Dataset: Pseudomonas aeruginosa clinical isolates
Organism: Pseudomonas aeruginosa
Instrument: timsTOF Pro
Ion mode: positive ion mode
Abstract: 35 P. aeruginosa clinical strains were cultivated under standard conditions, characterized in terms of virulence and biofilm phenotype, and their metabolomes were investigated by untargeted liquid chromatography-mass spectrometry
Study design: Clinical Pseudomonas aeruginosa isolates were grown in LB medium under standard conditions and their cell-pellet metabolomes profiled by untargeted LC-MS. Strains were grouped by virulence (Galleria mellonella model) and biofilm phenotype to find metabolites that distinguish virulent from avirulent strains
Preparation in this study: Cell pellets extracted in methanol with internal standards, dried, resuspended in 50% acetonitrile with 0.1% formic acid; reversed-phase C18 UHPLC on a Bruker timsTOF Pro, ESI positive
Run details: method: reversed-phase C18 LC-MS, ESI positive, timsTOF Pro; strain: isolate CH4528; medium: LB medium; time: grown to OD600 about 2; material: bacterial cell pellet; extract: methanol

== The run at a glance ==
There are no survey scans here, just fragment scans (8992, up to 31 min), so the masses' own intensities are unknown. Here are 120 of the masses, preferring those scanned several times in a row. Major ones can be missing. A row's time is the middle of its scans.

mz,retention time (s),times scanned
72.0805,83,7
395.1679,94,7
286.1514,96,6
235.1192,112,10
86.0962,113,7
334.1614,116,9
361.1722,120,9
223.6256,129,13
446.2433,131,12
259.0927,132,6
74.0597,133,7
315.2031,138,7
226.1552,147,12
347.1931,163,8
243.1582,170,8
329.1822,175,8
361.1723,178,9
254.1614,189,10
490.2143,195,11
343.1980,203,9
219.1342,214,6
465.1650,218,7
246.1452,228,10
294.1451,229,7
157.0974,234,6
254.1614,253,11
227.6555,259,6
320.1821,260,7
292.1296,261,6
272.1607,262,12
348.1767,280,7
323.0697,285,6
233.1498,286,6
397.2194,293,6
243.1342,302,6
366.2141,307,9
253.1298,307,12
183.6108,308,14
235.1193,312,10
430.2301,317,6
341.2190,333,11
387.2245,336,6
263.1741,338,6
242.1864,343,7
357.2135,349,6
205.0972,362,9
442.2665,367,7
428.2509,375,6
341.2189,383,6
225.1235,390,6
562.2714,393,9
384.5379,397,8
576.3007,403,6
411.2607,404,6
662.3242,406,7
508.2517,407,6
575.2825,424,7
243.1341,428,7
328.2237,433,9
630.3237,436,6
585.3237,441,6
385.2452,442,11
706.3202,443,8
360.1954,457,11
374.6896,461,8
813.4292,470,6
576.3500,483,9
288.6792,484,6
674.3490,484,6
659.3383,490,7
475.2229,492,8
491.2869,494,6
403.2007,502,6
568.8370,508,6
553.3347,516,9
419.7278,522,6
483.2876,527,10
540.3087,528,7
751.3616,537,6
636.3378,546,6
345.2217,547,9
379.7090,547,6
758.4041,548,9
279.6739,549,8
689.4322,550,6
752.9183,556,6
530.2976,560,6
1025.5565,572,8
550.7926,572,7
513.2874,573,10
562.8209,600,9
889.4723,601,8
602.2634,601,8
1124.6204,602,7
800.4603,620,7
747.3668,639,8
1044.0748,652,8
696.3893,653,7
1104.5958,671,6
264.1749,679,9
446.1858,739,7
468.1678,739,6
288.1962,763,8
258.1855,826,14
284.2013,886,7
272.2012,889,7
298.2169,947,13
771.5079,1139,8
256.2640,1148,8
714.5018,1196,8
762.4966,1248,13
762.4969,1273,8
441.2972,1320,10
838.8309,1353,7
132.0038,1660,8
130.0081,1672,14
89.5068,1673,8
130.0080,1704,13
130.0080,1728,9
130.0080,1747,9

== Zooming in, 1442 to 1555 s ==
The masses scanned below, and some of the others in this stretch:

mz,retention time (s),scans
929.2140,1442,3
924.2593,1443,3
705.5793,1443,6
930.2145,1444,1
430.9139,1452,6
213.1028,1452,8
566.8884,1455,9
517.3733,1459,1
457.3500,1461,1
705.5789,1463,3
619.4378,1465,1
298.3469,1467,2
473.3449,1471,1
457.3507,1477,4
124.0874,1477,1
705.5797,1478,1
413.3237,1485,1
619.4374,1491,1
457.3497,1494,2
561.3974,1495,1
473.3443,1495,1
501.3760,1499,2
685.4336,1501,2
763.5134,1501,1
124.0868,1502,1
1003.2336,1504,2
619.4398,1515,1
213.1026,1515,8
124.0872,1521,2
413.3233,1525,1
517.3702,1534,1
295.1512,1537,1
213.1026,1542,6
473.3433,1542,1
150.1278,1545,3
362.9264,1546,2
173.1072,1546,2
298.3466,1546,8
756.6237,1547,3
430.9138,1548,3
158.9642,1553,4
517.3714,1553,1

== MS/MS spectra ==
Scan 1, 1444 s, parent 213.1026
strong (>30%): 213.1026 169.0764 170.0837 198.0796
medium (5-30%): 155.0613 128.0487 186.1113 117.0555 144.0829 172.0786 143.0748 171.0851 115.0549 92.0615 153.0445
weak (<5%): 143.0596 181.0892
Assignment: Likely Harmine, COc1ccc2c(c1)[nH]c1c(C)nccc12 (C13H12N2O, [M+H]+).
Annotated peaks:
  213.1026 = C13H13N2O+ precursor
  198.0796 = C12H10N2O+•
  170.0837 = C11H10N2+•
  169.0764 = C11H9N2+ (C2H4O lost)
  155.0613 = C10H7N2+ (C3H6O lost)
  128.0487 = C9H6N+ (C4H7NO lost)
  115.0549 = C9H7+ (C4H6N2O lost)
Structure candidates for C13H12N2O [M+H]+, most likely first:
  Harmine, COc1ccc2c(c1)[nH]c1c(C)nccc12 (0.85)
  something else (0.15)

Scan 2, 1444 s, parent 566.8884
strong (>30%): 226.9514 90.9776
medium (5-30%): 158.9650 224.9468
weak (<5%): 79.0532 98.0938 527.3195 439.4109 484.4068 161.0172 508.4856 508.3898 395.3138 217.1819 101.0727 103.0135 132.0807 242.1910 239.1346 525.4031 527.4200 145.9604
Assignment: Reads as salt cluster ion. This scan alone may not settle the call.

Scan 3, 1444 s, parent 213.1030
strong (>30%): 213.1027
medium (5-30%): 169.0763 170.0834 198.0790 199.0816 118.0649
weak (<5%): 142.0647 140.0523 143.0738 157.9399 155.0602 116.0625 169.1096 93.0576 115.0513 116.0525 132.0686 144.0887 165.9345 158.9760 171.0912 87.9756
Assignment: Likely Harmine, COc1ccc2c(c1)[nH]c1c(C)nccc12 (C13H12N2O, [M+H]+). Class: Harmala alkaloids.
Annotated peaks:
  213.1027 = C13H13N2O+ precursor
  198.0790 = C12H10N2O+•
  171.0912 = C11H11N2+ (C2H2O lost)
  170.0834 = C11H10N2+•
  169.0763 = C11H9N2+ (C2H4O lost)
  155.0602 = C10H7N2+ (C3H6O lost)
  143.0738 = C10H9N+•
  142.0647 = C10H8N+ (C3H5NO lost)
  118.0649 = C8H8N+ (C5H5NO lost)
  116.0625 = C9H8+•
Structure candidates for C13H12N2O [M+H]+, most likely first:
  Harmine, COc1ccc2c(c1)[nH]c1c(C)nccc12 (0.83)
  something else (0.17)

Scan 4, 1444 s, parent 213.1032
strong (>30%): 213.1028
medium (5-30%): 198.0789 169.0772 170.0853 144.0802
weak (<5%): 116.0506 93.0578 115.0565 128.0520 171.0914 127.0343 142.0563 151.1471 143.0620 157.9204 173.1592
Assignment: Ion C13H13N2O+, likely [M+H]+ of C13H12N2O; structure open. This scan alone may not settle the call.
Annotated peaks:
  213.1028 = C13H13N2O+ precursor
  198.0789 = C12H10N2O+•
  169.0772 = C11H9N2+ (C2H4O lost)
  144.0802 = C10H10N+ (C3H3NO lost)
  93.0578 = C6H7N+•
Structure candidates for C13H12N2O [M+H]+, most likely first:
  Harmine, COc1ccc2c(c1)[nH]c1c(C)nccc12 (0.35)
  6-Methoxyharman, COc1ccc2[nH]c3c(C)nccc3c2c1 (0.08)
  7-methoxy-1-methyl-2H-pyrido[3,4-b]indole, COc1ccc2c3cc[nH]c(C)c-3nc2c1 (0.05)
  something else (0.52)

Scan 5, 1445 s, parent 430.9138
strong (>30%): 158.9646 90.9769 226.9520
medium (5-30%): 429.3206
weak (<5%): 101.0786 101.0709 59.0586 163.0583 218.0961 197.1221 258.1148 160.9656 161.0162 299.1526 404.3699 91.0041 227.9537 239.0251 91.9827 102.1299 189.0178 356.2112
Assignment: Reads as salt cluster ion.

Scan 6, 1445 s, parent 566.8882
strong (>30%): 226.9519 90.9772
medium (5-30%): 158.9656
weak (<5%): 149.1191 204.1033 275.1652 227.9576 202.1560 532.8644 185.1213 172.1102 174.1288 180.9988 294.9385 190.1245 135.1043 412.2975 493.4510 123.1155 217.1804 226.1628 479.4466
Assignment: Reads as salt cluster ion.

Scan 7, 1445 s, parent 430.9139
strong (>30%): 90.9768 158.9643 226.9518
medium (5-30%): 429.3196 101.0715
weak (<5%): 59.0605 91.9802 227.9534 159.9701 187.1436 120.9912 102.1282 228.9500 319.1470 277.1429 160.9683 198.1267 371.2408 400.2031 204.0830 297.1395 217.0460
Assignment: Reads as salt cluster ion.

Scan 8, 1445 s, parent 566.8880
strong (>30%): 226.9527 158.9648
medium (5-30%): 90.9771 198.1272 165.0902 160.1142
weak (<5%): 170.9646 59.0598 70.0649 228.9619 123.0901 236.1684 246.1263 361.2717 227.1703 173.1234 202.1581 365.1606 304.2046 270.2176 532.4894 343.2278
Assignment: Reads as salt cluster ion.

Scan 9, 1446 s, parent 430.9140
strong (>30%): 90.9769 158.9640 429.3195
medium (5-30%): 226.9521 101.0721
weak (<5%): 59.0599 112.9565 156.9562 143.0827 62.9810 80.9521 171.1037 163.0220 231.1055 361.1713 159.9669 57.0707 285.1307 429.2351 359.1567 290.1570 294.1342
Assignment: Reads as salt cluster ion.

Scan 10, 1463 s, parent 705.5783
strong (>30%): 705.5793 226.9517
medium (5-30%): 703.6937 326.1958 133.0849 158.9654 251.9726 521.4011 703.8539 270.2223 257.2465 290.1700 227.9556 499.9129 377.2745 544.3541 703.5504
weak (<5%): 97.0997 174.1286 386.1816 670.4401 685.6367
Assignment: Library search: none. No formula scored well. Fragments with one fitting formula: 174.1286 C12H16N+.

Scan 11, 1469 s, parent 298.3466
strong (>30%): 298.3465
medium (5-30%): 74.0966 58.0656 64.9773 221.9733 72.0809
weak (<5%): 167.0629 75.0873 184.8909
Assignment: Composition C20H44N+; not identified further. Class: Organonitrogen compounds.
Annotated peaks:
  298.3465 = C20H44N+ precursor
  74.0966 = C4H12N+
  72.0809 = C4H10N+
  58.0656 = C3H8N+

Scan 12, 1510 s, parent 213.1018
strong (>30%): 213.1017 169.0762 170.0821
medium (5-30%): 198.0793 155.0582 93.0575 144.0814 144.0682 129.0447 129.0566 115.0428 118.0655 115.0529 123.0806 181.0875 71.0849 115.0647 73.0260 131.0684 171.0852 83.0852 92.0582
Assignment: Likely Harmine, COc1ccc2c(c1)[nH]c1c(C)nccc12 (C13H12N2O, [M+H]+).
Annotated peaks:
  213.1017 = C13H13N2O+ precursor
  198.0793 = C12H10N2O+•
  169.0762 = C11H9N2+ (C2H4O lost)
  144.0814 = C10H10N+ (C3H3NO lost)
  144.0682 = C9H8N2+•
  129.0447 = C8H5N2+ (C5H8O lost)
  118.0655 = C8H8N+ (C5H5NO lost)
  93.0575 = C6H7N+•
Structure candidates for C13H12N2O [M+H]+, most likely first:
  Harmine, COc1ccc2c(c1)[nH]c1c(C)nccc12 (0.84)
  something else (0.16)

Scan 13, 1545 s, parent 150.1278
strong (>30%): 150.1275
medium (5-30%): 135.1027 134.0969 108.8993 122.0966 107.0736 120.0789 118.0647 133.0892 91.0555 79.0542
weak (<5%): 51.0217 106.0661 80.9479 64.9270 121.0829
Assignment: Composition C10H16N+; not identified further. This scan alone may not settle the call.

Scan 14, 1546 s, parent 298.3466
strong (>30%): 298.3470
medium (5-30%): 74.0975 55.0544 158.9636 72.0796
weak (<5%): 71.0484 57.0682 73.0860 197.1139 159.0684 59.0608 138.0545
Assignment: Composition C20H44N+; not identified further.

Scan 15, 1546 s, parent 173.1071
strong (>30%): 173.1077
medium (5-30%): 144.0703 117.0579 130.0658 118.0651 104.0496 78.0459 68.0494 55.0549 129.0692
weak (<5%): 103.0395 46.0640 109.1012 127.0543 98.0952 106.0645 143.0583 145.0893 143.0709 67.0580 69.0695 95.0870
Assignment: Ion formula probably C11H13N2+. Class: Diazanaphthalenes.
Annotated peaks:
  173.1077 = C11H13N2+ precursor
  145.0893 = C10H11N+•
  130.0658 = C9H8N+ (C2H5N lost)
  129.0692 = C10H9+ (CH4N2 lost)
  127.0543 = C10H7+ (CH6N2 lost)
  118.0651 = C8H8N+ (C3H5N lost)
  117.0579 = C8H7N+•
  106.0645 = C7H8N+ (C4H5N lost)
  104.0496 = C7H6N+ (C4H7N lost)
  78.0459 = C6H6+•
  69.0695 = C5H9+
  68.0494 = C4H6N+
  55.0549 = C4H7+

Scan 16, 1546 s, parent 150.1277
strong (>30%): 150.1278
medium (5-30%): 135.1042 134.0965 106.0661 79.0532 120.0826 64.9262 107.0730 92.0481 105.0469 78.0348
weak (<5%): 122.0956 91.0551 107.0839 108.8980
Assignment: Composition C10H16N+; not identified further. This scan alone may not settle the call.
Annotated peaks:
  150.1278 = C10H16N+ precursor
  135.1042 = C9H13N+•
  134.0965 = C9H12N+ (CH4 lost)
  122.0956 = C8H12N+ (C2H4 lost)
  107.0730 = C7H9N+•
  106.0661 = C7H8N+ (C3H8 lost)
  91.0551 = C7H7+ (C3H9N lost)
  78.0348 = C5H4N+ (C5H12 lost)

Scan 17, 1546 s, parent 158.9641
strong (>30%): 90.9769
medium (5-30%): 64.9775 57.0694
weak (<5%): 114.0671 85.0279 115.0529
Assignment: Reads as salt cluster ion.

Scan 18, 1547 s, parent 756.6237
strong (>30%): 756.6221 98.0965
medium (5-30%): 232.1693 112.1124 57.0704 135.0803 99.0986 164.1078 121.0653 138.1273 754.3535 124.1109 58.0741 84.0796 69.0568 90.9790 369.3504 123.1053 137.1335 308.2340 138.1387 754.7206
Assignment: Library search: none. No formula scored well. Fragments with one fitting formula: 164.1078 C10H14NO+, 138.1273 C9H16N+, 135.0803 C9H11O+, 121.0653 C8H9O+, 112.1124 C7H14N+, 98.0965 C6H12N+, 57.0704 C4H9+.

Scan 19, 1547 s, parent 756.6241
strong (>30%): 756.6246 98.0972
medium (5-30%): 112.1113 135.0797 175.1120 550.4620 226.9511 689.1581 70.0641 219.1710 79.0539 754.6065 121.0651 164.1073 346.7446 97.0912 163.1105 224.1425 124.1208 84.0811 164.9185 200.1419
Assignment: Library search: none. No formula scored well. Fragments with one fitting formula: 164.1073 C10H14NO+, 121.0651 C8H9O+, 98.0972 C6H12N+, 84.0811 C5H10N+, 79.0539 C6H7+. Commonly read as 84.0811 (lysine or pipecolate immonium), though other structures fit.

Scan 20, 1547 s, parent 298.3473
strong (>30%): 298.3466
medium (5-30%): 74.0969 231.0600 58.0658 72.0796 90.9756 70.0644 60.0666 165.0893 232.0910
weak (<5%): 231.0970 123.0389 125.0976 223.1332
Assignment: Composition C20H44N+; not identified further.

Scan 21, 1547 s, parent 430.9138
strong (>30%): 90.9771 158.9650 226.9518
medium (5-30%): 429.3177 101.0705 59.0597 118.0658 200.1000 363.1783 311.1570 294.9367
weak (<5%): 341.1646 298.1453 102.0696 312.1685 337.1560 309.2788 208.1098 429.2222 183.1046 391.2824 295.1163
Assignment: Reads as salt cluster ion.

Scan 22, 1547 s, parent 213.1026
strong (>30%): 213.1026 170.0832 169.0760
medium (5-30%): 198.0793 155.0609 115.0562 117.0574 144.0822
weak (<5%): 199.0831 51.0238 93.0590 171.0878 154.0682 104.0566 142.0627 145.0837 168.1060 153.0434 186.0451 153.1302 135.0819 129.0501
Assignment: Ion C13H13N2O+, likely [M+H]+ of C13H12N2O; structure open. This scan alone may not settle the call.
Annotated peaks:
  213.1026 = C13H13N2O+ precursor
  198.0793 = C12H10N2O+•
  170.0832 = C11H10N2+•
  169.0760 = C11H9N2+ (C2H4O lost)
  155.0609 = C10H7N2+ (C3H6O lost)
  117.0574 = C8H7N+•
  51.0238 = C4H3+
Structure candidates for C13H12N2O [M+H]+, most likely first:
  Harmine, COc1ccc2c(c1)[nH]c1c(C)nccc12 (0.30)
  6-Methoxyharman, COc1ccc2[nH]c3c(C)nccc3c2c1 (0.15)
  something else (0.55)

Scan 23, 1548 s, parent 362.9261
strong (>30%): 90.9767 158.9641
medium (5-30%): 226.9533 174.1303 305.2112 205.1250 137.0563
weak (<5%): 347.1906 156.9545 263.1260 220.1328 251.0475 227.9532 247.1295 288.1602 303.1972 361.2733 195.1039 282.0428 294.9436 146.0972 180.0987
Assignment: Reads as salt cluster ion.

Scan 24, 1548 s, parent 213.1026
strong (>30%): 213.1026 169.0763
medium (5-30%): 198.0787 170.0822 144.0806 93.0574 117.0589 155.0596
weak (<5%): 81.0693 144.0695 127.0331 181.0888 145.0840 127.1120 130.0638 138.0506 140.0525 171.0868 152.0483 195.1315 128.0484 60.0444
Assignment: Ion C13H13N2O+, likely [M+H]+ of C13H12N2O; structure open. This scan alone may not settle the call.
Annotated peaks:
  213.1026 = C13H13N2O+ precursor
  198.0787 = C12H10N2O+•
  169.0763 = C11H9N2+ (C2H4O lost)
  155.0596 = C10H7N2+ (C3H6O lost)
  144.0806 = C10H10N+ (C3H3NO lost)
  93.0574 = C6H7N+•
  81.0693 = C6H9+
  60.0444 = C2H6NO+
Structure candidates for C13H12N2O [M+H]+, most likely first:
  Harmine, COc1ccc2c(c1)[nH]c1c(C)nccc12 (0.30)
  6-Methoxyharman, COc1ccc2[nH]c3c(C)nccc3c2c1 (0.15)
  something else (0.55)

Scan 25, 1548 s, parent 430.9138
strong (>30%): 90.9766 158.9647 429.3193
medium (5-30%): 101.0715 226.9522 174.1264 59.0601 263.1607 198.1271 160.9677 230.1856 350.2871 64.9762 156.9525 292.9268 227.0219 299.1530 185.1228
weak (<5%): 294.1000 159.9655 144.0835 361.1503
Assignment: Reads as salt cluster ion.

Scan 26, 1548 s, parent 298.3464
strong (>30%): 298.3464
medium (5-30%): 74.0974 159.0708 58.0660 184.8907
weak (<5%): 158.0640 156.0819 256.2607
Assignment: Ion formula probably C20H44N+.

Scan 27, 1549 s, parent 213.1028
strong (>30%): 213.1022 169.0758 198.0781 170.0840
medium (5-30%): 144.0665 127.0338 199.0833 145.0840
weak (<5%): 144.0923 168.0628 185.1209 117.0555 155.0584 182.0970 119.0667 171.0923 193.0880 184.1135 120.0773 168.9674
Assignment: Ion C13H13N2O+, likely [M+H]+ of C13H12N2O; structure open. This scan alone may not settle the call.
Annotated peaks:
  213.1022 = C13H13N2O+ precursor
  198.0781 = C12H10N2O+•
  171.0923 = C11H11N2+ (C2H2O lost)
  170.0840 = C11H10N2+•
  169.0758 = C11H9N2+ (C2H4O lost)
Structure candidates for C13H12N2O [M+H]+, most likely first:
  Harmine, COc1ccc2c(c1)[nH]c1c(C)nccc12 (0.27)
  6-Methoxyharman, COc1ccc2[nH]c3c(C)nccc3c2c1 (0.14)
  something else (0.59)

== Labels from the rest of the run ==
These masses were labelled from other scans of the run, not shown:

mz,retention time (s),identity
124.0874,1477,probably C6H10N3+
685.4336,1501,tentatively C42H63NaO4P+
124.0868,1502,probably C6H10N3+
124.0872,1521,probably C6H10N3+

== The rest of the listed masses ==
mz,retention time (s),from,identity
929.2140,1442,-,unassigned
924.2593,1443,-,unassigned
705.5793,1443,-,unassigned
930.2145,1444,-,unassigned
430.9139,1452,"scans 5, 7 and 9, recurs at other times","probably a salt cluster ion (perhaps background, or a peak's tail)"
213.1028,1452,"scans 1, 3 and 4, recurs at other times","likely Harmine, C13H12N2O [M+H]+ (perhaps background, or a peak's tail)"
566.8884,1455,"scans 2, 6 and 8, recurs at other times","probably a salt cluster ion (perhaps background, or a peak's tail)"
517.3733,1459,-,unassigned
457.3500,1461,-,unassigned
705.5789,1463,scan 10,unassigned
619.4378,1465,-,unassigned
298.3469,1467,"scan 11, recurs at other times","C20H44N+ (perhaps background, or a peak's tail)"
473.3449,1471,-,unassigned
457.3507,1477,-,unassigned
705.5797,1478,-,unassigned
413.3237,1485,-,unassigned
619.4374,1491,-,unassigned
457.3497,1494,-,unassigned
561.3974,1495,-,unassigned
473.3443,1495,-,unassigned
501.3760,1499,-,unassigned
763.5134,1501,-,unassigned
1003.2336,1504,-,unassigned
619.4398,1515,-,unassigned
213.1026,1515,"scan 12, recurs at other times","likely Harmine, C13H12N2O [M+H]+ (perhaps background, or a peak's tail)"
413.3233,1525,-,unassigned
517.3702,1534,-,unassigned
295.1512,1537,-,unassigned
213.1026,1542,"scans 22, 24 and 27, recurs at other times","probably C13H12N2O [M+H]+ (perhaps background, or a peak's tail)"
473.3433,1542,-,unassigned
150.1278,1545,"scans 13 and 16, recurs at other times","probably C10H16N+ (perhaps background, or a peak's tail)"
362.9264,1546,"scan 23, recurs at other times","probably a salt cluster ion (perhaps background, or a peak's tail)"
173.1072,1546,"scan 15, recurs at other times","tentatively C11H13N2+ (perhaps background, or a peak's tail)"
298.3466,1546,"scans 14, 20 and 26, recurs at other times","probably C20H44N+ (perhaps background, or a peak's tail)"
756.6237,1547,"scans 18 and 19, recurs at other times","unassigned (perhaps background, or a peak's tail)"
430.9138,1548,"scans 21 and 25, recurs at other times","probably a salt cluster ion (perhaps background, or a peak's tail)"
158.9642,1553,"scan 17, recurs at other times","probably a salt cluster ion (perhaps background, or a peak's tail)"
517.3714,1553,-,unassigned